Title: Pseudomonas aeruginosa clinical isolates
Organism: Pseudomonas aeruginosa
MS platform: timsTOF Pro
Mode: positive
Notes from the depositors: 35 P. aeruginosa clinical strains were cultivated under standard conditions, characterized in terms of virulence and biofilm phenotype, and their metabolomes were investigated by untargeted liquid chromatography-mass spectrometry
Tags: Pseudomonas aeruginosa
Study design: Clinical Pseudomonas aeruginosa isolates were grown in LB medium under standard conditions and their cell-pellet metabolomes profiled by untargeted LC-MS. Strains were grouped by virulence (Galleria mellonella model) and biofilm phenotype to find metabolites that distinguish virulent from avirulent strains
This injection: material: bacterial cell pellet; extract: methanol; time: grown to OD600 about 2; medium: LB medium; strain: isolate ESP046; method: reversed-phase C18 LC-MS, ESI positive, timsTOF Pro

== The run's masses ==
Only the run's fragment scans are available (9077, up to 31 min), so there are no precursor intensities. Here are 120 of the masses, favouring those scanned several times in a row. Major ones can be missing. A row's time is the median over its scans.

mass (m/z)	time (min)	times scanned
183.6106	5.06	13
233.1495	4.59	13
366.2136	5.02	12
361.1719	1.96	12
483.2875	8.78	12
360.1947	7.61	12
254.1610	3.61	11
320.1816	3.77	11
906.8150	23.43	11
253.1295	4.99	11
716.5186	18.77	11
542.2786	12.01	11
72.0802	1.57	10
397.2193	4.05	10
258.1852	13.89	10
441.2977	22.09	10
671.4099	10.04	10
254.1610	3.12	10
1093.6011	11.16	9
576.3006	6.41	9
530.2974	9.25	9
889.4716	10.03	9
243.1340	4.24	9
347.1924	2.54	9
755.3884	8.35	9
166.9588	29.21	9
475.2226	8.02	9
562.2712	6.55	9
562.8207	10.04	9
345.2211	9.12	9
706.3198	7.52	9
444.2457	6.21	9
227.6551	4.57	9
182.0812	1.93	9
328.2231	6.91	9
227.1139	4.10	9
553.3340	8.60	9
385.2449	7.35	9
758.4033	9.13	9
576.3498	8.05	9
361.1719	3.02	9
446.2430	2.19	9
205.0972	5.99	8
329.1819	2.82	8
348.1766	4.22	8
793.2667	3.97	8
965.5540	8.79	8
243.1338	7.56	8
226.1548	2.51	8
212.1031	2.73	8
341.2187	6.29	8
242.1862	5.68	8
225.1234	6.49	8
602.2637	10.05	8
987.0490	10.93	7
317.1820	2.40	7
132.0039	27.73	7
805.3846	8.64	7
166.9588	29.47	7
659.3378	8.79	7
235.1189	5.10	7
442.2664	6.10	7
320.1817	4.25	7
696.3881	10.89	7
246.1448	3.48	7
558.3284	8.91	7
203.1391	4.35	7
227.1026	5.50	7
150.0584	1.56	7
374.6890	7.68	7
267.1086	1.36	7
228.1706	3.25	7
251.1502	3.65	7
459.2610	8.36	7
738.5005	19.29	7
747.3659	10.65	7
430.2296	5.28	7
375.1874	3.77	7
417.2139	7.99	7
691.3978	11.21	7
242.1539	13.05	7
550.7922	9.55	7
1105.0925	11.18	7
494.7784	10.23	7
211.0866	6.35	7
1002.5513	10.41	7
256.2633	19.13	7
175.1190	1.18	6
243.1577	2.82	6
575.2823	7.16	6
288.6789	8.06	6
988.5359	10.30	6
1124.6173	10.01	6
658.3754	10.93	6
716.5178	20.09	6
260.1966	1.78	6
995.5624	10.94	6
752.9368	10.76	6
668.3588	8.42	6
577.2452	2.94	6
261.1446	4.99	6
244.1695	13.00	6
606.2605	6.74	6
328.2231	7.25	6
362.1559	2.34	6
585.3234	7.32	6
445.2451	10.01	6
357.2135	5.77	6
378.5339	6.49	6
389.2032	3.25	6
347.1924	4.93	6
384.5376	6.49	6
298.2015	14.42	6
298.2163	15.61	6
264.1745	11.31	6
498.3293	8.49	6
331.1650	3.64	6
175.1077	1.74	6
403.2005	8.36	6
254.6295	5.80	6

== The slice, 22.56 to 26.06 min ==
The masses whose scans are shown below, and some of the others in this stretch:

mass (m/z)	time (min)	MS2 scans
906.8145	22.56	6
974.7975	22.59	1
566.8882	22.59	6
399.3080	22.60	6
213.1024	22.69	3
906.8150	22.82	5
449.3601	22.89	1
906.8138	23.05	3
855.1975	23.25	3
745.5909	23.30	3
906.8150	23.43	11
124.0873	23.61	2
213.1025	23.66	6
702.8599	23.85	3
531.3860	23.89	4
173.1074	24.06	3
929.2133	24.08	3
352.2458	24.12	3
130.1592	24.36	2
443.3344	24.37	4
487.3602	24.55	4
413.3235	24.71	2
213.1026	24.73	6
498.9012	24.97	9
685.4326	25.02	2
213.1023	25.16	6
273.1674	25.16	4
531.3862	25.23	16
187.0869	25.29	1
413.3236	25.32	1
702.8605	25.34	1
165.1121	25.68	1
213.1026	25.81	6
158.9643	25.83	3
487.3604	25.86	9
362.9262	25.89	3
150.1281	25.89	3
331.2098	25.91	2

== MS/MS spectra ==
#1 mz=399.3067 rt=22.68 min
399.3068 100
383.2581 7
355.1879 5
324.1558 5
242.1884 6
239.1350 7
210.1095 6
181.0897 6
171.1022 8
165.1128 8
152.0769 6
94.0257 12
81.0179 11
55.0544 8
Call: Low-mass fragments fit 171.1022 C9H15O3+, 55.0544 C4H7+.

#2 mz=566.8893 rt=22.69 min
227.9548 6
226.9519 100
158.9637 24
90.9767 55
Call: Likely salt cluster ion. Confidence 0.80.

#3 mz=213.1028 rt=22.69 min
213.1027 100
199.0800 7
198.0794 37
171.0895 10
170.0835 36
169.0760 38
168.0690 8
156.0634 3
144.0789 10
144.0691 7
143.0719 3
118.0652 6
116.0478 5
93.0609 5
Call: Likely formula C13H12N2O ([M+H]+, ion C13H13N2O+). A better scan would help confirm this. Confidence 0.80.
Chance of each structure for C13H12N2O [M+H]+:
  Harmine, COc1ccc2c(c1)[nH]c1c(C)nccc12, p=0.35
  6-Methoxyharman, COc1ccc2[nH]c3c(C)nccc3c2c1, p=0.07
  7-methoxy-1-methyl-2H-pyrido[3,4-b]indole, COc1ccc2c3cc[nH]c(C)c-3nc2c1, p=0.05
  other, p=0.53
Fragment ions:
  213.1027 C13H13N2O+ (precursor)
  198.0794 C12H10N2O+•
  170.0835 C11H10N2+•
  169.0760 C11H9N2+ (C2H4O lost)
  168.0690 C11H8N2+•
  144.0691 C9H8N2+•
  118.0652 C8H8N+ (C5H5NO lost)

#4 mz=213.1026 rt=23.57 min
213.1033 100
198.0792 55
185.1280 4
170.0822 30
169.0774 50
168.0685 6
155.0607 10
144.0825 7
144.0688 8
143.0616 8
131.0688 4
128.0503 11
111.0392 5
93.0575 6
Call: Tentatively Harmine, COc1ccc2c(c1)[nH]c1c(C)nccc12 (C13H12N2O, [M+H]+). A better scan would help confirm this. Confidence 0.63.
Chance of each structure for C13H12N2O [M+H]+:
  Harmine, COc1ccc2c(c1)[nH]c1c(C)nccc12, p=0.63
  4-Methoxy-1-methyl-9h-pyrido[3,4-b]indole, COc1cnc(C)c2[nH]c3ccccc3c12, p=0.11
  6-Methoxyharman, COc1ccc2[nH]c3c(C)nccc3c2c1, p=0.07
  other, p=0.19
Fragment ions:
  213.1033 C13H13N2O+ (precursor)
  198.0792 C12H10N2O+•
  168.0685 C11H8N2+•
  155.0607 C10H7N2+ (C3H6O lost)
  144.0688 C9H8N2+•
  128.0503 C9H6N+ (C4H7NO lost)
  93.0575 C6H7N+•

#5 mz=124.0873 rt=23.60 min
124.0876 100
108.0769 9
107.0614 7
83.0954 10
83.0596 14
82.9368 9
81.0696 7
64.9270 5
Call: Tentative composition C6H10N3+. A better scan would help confirm this.

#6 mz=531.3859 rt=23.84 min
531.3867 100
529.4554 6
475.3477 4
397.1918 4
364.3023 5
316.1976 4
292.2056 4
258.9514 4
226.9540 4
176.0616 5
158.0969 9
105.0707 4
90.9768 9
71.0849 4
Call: Low-mass fragments fit 158.0969 C11H12N+, 71.0849 C5H11+.

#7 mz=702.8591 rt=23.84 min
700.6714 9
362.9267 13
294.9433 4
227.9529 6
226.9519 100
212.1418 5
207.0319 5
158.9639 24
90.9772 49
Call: Likely salt cluster ion. A better scan would help confirm this. Confidence 0.80.

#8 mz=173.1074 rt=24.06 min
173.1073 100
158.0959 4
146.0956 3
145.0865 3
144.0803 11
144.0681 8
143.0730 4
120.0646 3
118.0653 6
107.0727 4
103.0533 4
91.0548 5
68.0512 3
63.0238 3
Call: The ion is C11H13N2+. Confidence 0.96.
Fragment ions:
  173.1073 C11H13N2+ (precursor)
  146.0956 C10H12N+ (HCN lost)
  144.0803 C10H10N+ (CH3N lost)
  144.0681 C9H8N2+•
  143.0730 C10H9N+•
  118.0653 C8H8N+ (C3H5N lost)
  107.0727 C7H9N+•
  91.0548 C7H7+ (C4H6N2 lost)
  63.0238 C5H3+ (C6H10N2 lost)

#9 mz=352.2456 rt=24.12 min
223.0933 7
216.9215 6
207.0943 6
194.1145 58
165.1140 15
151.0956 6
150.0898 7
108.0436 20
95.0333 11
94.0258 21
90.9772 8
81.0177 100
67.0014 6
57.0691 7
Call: Likely formula C18H35NO4 ([M+Na]+, ion C18H35NNaO4+). Confidence 0.73.
Chance of each structure for C18H35NO4 [M+Na]+:
  CCCCCCCCC1OOC(CCCCCCCC(N)=O)O1 (in silico), p=0.19
  other, p=0.81
Fragment ions:
  223.0933 C10H16NaO4+ (C8H19N lost)
  194.1145 C9H17NNaO2+ (C9H18O2 lost)
  165.1140 C10H15NO+•
  150.0898 C7H13NNaO+
  108.0436 C6H6NO+
  95.0333 C2H7O4+
  94.0258 C3H5NNaO+
  57.0691 C4H9+

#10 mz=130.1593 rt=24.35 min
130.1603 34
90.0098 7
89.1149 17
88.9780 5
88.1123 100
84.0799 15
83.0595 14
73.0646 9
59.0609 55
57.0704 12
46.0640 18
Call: The ion is C8H20N+.

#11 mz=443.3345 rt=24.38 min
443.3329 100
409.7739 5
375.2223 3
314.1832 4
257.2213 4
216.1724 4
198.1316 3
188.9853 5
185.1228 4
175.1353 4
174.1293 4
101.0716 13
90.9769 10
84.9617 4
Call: Low-mass fragments fit 101.0716 C4H9N2O+.

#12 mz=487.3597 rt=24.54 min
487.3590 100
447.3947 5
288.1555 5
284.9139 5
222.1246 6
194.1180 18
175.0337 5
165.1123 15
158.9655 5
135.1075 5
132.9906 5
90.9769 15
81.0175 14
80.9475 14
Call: Low-mass fragments fit 165.1123 C7H17O4+.

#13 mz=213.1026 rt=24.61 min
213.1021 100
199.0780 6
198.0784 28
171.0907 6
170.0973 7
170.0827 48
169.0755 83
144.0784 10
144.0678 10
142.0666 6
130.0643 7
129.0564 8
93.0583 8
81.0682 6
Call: Tentatively Harmine, COc1ccc2c(c1)[nH]c1c(C)nccc12 or a related isomer (C13H12N2O, [M+H]+). A better scan would help confirm this. Confidence 0.59.
Chance of each structure for C13H12N2O [M+H]+:
  Harmine, COc1ccc2c(c1)[nH]c1c(C)nccc12, p=0.35
  6-Methoxyharman, COc1ccc2[nH]c3c(C)nccc3c2c1, p=0.07
  other, p=0.58
Fragment ions:
  213.1021 C13H13N2O+ (precursor)
  198.0784 C12H10N2O+•
  170.0973 C12H12N+ (HNCO lost)
  169.0755 C11H9N2+ (C2H4O lost)
  144.0678 C9H8N2+•
  130.0643 C9H8N+ (C4H5NO lost)
  93.0583 C6H7N+•

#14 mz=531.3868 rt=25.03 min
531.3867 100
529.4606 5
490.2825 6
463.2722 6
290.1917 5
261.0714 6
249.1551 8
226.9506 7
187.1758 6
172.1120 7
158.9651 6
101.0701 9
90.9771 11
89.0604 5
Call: Low-mass fragments fit 172.1120 C12H14N+, 89.0604 C4H9O2+. Commonly read as 89.0604 (polyethylene glycol unit), though other structures fit.

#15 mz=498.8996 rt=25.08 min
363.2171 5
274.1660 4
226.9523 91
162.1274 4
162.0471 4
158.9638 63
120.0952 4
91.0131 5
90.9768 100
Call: Likely salt cluster ion. Confidence 0.96.

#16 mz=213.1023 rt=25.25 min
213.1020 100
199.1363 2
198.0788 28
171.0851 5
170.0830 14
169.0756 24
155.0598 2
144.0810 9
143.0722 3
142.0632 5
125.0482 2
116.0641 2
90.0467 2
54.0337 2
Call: Likely formula C13H12N2O ([M+H]+, ion C13H13N2O+). A better scan would help confirm this. Confidence 0.88.
Chance of each structure for C13H12N2O [M+H]+:
  Harmine, COc1ccc2c(c1)[nH]c1c(C)nccc12, p=0.39
  6-Methoxyharman, COc1ccc2[nH]c3c(C)nccc3c2c1, p=0.12
  7-methoxy-1-methyl-2H-pyrido[3,4-b]indole, COc1ccc2c3cc[nH]c(C)c-3nc2c1, p=0.04
  other, p=0.45
Fragment ions:
  213.1020 C13H13N2O+ (precursor)
  198.0788 C12H10N2O+•
  169.0756 C11H9N2+ (C2H4O lost)
  155.0598 C10H7N2+ (C3H6O lost)
  144.0810 C10H10N+ (C3H3NO lost)
  143.0722 C10H9N+•
  54.0337 C3H4N+ (C10H9NO lost)

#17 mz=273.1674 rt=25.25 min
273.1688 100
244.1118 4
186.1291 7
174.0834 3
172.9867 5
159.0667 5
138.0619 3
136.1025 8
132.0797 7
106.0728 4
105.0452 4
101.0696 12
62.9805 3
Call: Low-mass fragments fit 105.0452 C6H5N2+.

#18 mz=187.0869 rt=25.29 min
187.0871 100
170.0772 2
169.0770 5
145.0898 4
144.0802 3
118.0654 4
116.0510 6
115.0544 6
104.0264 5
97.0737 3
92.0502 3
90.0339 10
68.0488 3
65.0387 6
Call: Likely formula C11H10N2O ([M+H]+, ion C11H11N2O+). Confidence 0.96.
Chance of each structure for C11H10N2O [M+H]+:
  Deoxyvasicinone, O=c1c2ccccc2nc2n1CCC2, p=0.10
  other, p=0.90
Fragment ions:
  187.0871 C11H11N2O+ (precursor)
  169.0770 C11H9N2+ (H2O lost)
  144.0802 C10H10N+ (HNCO lost)
  118.0654 C8H8N+ (C3H3NO lost)
  115.0544 C9H7+ (C2H4N2O lost)
  104.0264 C7H4O+•
  92.0502 C6H6N+ (C5H5NO lost)
  90.0339 C6H4N+ (C5H7NO lost)
  68.0488 C4H6N+ (C7H5NO lost)
  65.0387 C5H5+ (C6H6N2O lost)

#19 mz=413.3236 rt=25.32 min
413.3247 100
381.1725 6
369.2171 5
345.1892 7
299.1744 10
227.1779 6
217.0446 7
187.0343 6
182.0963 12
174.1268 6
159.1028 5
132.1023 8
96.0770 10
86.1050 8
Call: Low-mass fragments fit 132.1023 C6H14NO2+.

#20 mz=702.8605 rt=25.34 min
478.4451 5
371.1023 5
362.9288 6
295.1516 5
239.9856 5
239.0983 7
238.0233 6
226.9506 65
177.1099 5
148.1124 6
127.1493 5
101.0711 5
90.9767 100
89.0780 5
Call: Likely salt cluster ion. A better scan would help confirm this. Confidence 0.78.

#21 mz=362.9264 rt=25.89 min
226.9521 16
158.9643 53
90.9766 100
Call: Likely salt cluster ion. Confidence 0.80.

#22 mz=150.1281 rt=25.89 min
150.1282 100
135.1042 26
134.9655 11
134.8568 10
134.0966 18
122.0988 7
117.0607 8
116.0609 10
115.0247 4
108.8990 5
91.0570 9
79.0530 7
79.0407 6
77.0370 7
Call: The ion is C10H16N+.

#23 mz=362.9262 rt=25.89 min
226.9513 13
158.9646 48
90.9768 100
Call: Likely salt cluster ion. Confidence 0.94.

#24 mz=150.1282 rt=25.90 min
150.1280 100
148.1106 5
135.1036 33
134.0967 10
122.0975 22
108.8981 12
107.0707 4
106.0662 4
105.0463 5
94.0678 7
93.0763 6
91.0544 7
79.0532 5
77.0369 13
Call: The ion is C10H16N+. A better scan would help confirm this. Confidence 0.98.
Fragment ions:
  150.1280 C10H16N+ (precursor)
  135.1036 C9H13N+•
  134.0967 C9H12N+ (CH4 lost)
  122.0975 C8H12N+ (C2H4 lost)
  106.0662 C7H8N+ (C3H8 lost)
  91.0544 C7H7+ (C3H9N lost)

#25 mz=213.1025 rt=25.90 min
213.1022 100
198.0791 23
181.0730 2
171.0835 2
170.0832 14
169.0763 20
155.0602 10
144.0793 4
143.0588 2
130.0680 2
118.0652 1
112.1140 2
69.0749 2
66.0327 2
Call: Likely Harmine, COc1ccc2c(c1)[nH]c1c(C)nccc12 (C13H12N2O, [M+H]+). Confidence 0.85. Class: Harmala alkaloids.
Chance of each structure for C13H12N2O [M+H]+:
  Harmine, COc1ccc2c(c1)[nH]c1c(C)nccc12, p=0.85
  other, p=0.15
Fragment ions:
  213.1022 C13H13N2O+ (precursor)
  198.0791 C12H10N2O+•
  170.0832 C11H10N2+•
  169.0763 C11H9N2+ (C2H4O lost)
  155.0602 C10H7N2+ (C3H6O lost)
  118.0652 C8H8N+ (C5H5NO lost)

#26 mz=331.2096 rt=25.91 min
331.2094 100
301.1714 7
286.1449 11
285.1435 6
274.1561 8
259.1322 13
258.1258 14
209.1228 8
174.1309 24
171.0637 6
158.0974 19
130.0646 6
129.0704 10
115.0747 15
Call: Low-mass fragments fit 130.0646 C9H8N+, 129.0704 C10H9+. Commonly read as 130.0646 (indole methylene), though other structures fit.

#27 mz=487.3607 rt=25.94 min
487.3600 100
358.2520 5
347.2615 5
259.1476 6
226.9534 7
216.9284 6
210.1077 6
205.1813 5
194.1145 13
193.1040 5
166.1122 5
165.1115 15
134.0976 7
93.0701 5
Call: Low-mass fragments fit 93.0701 C7H9+.

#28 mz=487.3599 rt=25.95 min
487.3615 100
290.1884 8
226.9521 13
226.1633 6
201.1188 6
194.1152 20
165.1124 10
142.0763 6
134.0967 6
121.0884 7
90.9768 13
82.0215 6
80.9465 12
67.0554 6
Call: Low-mass fragments fit 165.1124 C7H17O4+, 134.0967 C9H12N+.

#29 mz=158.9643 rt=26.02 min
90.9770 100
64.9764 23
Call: Likely salt cluster ion. Confidence 0.80.

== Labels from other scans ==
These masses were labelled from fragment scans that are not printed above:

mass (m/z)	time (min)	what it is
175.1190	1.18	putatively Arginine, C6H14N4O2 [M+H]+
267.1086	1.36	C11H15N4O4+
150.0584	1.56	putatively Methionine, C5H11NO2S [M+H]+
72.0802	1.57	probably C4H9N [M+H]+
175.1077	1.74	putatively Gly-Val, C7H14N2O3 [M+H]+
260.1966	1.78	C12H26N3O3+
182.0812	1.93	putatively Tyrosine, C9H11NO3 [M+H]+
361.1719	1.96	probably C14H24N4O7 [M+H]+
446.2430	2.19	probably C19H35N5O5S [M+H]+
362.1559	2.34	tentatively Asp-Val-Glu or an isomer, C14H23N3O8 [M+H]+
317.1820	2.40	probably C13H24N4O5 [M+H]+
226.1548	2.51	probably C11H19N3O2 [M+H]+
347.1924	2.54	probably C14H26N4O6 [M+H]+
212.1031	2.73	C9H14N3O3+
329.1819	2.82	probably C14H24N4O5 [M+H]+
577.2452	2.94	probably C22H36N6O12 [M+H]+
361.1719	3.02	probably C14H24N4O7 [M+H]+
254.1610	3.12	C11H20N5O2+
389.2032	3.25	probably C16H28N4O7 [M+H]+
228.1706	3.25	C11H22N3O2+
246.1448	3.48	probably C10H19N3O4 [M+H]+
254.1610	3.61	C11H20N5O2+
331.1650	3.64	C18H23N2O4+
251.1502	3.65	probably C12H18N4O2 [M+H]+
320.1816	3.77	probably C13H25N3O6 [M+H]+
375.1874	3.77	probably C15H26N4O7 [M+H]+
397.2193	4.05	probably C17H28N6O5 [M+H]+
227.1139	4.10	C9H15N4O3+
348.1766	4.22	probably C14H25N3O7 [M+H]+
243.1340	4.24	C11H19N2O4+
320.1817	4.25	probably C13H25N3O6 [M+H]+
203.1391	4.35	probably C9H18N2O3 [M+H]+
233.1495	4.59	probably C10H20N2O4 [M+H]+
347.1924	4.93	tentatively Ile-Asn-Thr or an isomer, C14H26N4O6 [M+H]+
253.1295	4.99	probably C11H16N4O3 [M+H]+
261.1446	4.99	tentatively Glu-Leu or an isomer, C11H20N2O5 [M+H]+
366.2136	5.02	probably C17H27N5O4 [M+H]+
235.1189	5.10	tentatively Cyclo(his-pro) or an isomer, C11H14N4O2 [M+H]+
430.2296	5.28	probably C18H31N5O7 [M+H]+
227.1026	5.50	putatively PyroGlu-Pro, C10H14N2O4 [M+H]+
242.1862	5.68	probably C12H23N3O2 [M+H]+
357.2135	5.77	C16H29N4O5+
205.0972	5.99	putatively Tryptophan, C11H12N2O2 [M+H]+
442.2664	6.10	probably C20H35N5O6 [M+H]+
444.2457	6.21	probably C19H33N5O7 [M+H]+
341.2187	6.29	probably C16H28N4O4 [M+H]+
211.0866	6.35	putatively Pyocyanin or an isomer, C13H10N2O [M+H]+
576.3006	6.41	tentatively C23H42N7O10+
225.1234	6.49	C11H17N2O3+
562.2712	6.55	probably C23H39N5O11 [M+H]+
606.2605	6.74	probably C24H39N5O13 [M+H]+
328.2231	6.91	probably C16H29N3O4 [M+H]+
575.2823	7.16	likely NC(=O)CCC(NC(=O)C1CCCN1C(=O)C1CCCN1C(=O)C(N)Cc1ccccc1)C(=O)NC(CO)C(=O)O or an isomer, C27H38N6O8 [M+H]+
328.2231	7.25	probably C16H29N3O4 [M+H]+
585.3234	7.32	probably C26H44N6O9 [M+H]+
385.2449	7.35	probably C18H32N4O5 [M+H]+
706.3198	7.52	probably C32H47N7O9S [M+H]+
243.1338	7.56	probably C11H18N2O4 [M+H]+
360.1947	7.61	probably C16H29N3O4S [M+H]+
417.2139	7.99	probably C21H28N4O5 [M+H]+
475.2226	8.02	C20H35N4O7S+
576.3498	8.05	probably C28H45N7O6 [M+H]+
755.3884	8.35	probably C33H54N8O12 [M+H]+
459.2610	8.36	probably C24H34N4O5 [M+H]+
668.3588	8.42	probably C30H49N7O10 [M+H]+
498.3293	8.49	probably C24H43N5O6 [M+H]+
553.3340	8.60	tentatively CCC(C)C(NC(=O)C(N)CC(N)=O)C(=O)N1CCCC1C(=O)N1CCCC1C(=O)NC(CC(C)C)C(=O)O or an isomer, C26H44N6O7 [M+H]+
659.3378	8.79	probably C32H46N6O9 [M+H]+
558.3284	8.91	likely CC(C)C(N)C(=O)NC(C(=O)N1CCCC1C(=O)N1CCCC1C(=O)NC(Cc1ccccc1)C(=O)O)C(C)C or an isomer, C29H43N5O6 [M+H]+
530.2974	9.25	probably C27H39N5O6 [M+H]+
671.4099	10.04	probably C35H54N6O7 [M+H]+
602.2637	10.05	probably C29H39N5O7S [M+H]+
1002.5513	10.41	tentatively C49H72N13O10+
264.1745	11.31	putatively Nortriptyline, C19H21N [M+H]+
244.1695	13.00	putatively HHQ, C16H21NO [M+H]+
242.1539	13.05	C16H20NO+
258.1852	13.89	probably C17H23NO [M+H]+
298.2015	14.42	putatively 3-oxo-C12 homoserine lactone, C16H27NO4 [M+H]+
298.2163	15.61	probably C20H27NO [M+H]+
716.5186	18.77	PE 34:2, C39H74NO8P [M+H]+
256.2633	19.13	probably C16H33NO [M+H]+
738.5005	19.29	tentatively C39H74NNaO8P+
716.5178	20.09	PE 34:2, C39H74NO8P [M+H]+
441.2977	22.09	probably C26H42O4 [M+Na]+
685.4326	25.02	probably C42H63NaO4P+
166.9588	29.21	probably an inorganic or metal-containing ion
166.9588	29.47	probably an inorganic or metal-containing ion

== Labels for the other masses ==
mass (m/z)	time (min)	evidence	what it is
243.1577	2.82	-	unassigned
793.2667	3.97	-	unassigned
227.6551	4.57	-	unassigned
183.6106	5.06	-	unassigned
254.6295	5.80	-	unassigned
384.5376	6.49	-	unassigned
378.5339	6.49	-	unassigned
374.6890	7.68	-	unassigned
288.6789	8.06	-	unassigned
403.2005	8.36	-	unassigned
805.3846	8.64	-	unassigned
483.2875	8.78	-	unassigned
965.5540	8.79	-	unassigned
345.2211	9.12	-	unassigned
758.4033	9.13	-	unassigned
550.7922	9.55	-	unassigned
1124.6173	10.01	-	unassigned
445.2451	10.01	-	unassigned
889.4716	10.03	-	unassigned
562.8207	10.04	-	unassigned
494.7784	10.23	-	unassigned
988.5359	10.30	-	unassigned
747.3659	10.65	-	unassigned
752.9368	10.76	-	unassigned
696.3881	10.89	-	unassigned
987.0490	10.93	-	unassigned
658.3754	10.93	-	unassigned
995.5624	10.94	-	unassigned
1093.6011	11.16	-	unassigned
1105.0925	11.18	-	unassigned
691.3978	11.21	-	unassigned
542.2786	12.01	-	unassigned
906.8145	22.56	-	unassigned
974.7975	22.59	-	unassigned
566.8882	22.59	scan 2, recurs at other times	probably a salt cluster ion (perhaps background, or a peak's tail)
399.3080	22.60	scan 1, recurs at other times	unassigned (perhaps background, or a peak's tail)
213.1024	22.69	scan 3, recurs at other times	probably C13H12N2O [M+H]+ (perhaps background, or a peak's tail)
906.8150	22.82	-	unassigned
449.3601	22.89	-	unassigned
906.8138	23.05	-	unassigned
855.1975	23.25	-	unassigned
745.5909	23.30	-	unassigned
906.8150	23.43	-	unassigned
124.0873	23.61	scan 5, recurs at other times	tentatively C6H10N3+ (perhaps background, or a peak's tail)
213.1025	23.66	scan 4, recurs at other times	tentatively Harmine, C13H12N2O [M+H]+ (perhaps background, or a peak's tail)
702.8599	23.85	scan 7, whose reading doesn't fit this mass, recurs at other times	unassigned (perhaps background, or a peak's tail)
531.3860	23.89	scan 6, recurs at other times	unassigned (perhaps background, or a peak's tail)
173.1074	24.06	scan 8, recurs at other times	C11H13N2+ (perhaps background, or a peak's tail)
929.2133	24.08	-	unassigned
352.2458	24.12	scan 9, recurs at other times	probably C18H35NO4 [M+Na]+ (perhaps background, or a peak's tail)
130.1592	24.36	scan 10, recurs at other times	probably C8H20N+ (perhaps background, or a peak's tail)
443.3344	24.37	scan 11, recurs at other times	unassigned (perhaps background, or a peak's tail)
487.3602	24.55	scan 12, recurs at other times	unassigned (perhaps background, or a peak's tail)
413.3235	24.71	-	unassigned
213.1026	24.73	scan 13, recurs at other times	tentatively Harmine or an isomer, C13H12N2O [M+H]+ (perhaps background, or a peak's tail)
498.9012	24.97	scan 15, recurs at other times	probably a salt cluster ion (perhaps background, or a peak's tail)
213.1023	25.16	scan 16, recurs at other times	probably C13H12N2O [M+H]+ (perhaps background, or a peak's tail)
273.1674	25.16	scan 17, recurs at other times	unassigned (perhaps background, or a peak's tail)
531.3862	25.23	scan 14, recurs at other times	unassigned (perhaps background, or a peak's tail)
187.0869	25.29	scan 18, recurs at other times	probably C11H10N2O [M+H]+ (perhaps background, or a peak's tail)
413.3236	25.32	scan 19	unassigned
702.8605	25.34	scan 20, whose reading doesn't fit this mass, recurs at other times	unassigned (perhaps background, or a peak's tail)
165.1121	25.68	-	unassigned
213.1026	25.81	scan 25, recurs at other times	likely Harmine, C13H12N2O [M+H]+ (perhaps background, or a peak's tail)
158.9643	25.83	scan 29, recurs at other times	probably a salt cluster ion (perhaps background, or a peak's tail)
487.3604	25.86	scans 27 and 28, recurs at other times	unassigned (perhaps background, or a peak's tail)
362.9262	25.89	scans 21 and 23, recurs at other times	probably a salt cluster ion (perhaps background, or a peak's tail)
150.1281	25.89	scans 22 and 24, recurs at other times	probably C10H16N+ (perhaps background, or a peak's tail)
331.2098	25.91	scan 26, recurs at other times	unassigned (perhaps background, or a peak's tail)
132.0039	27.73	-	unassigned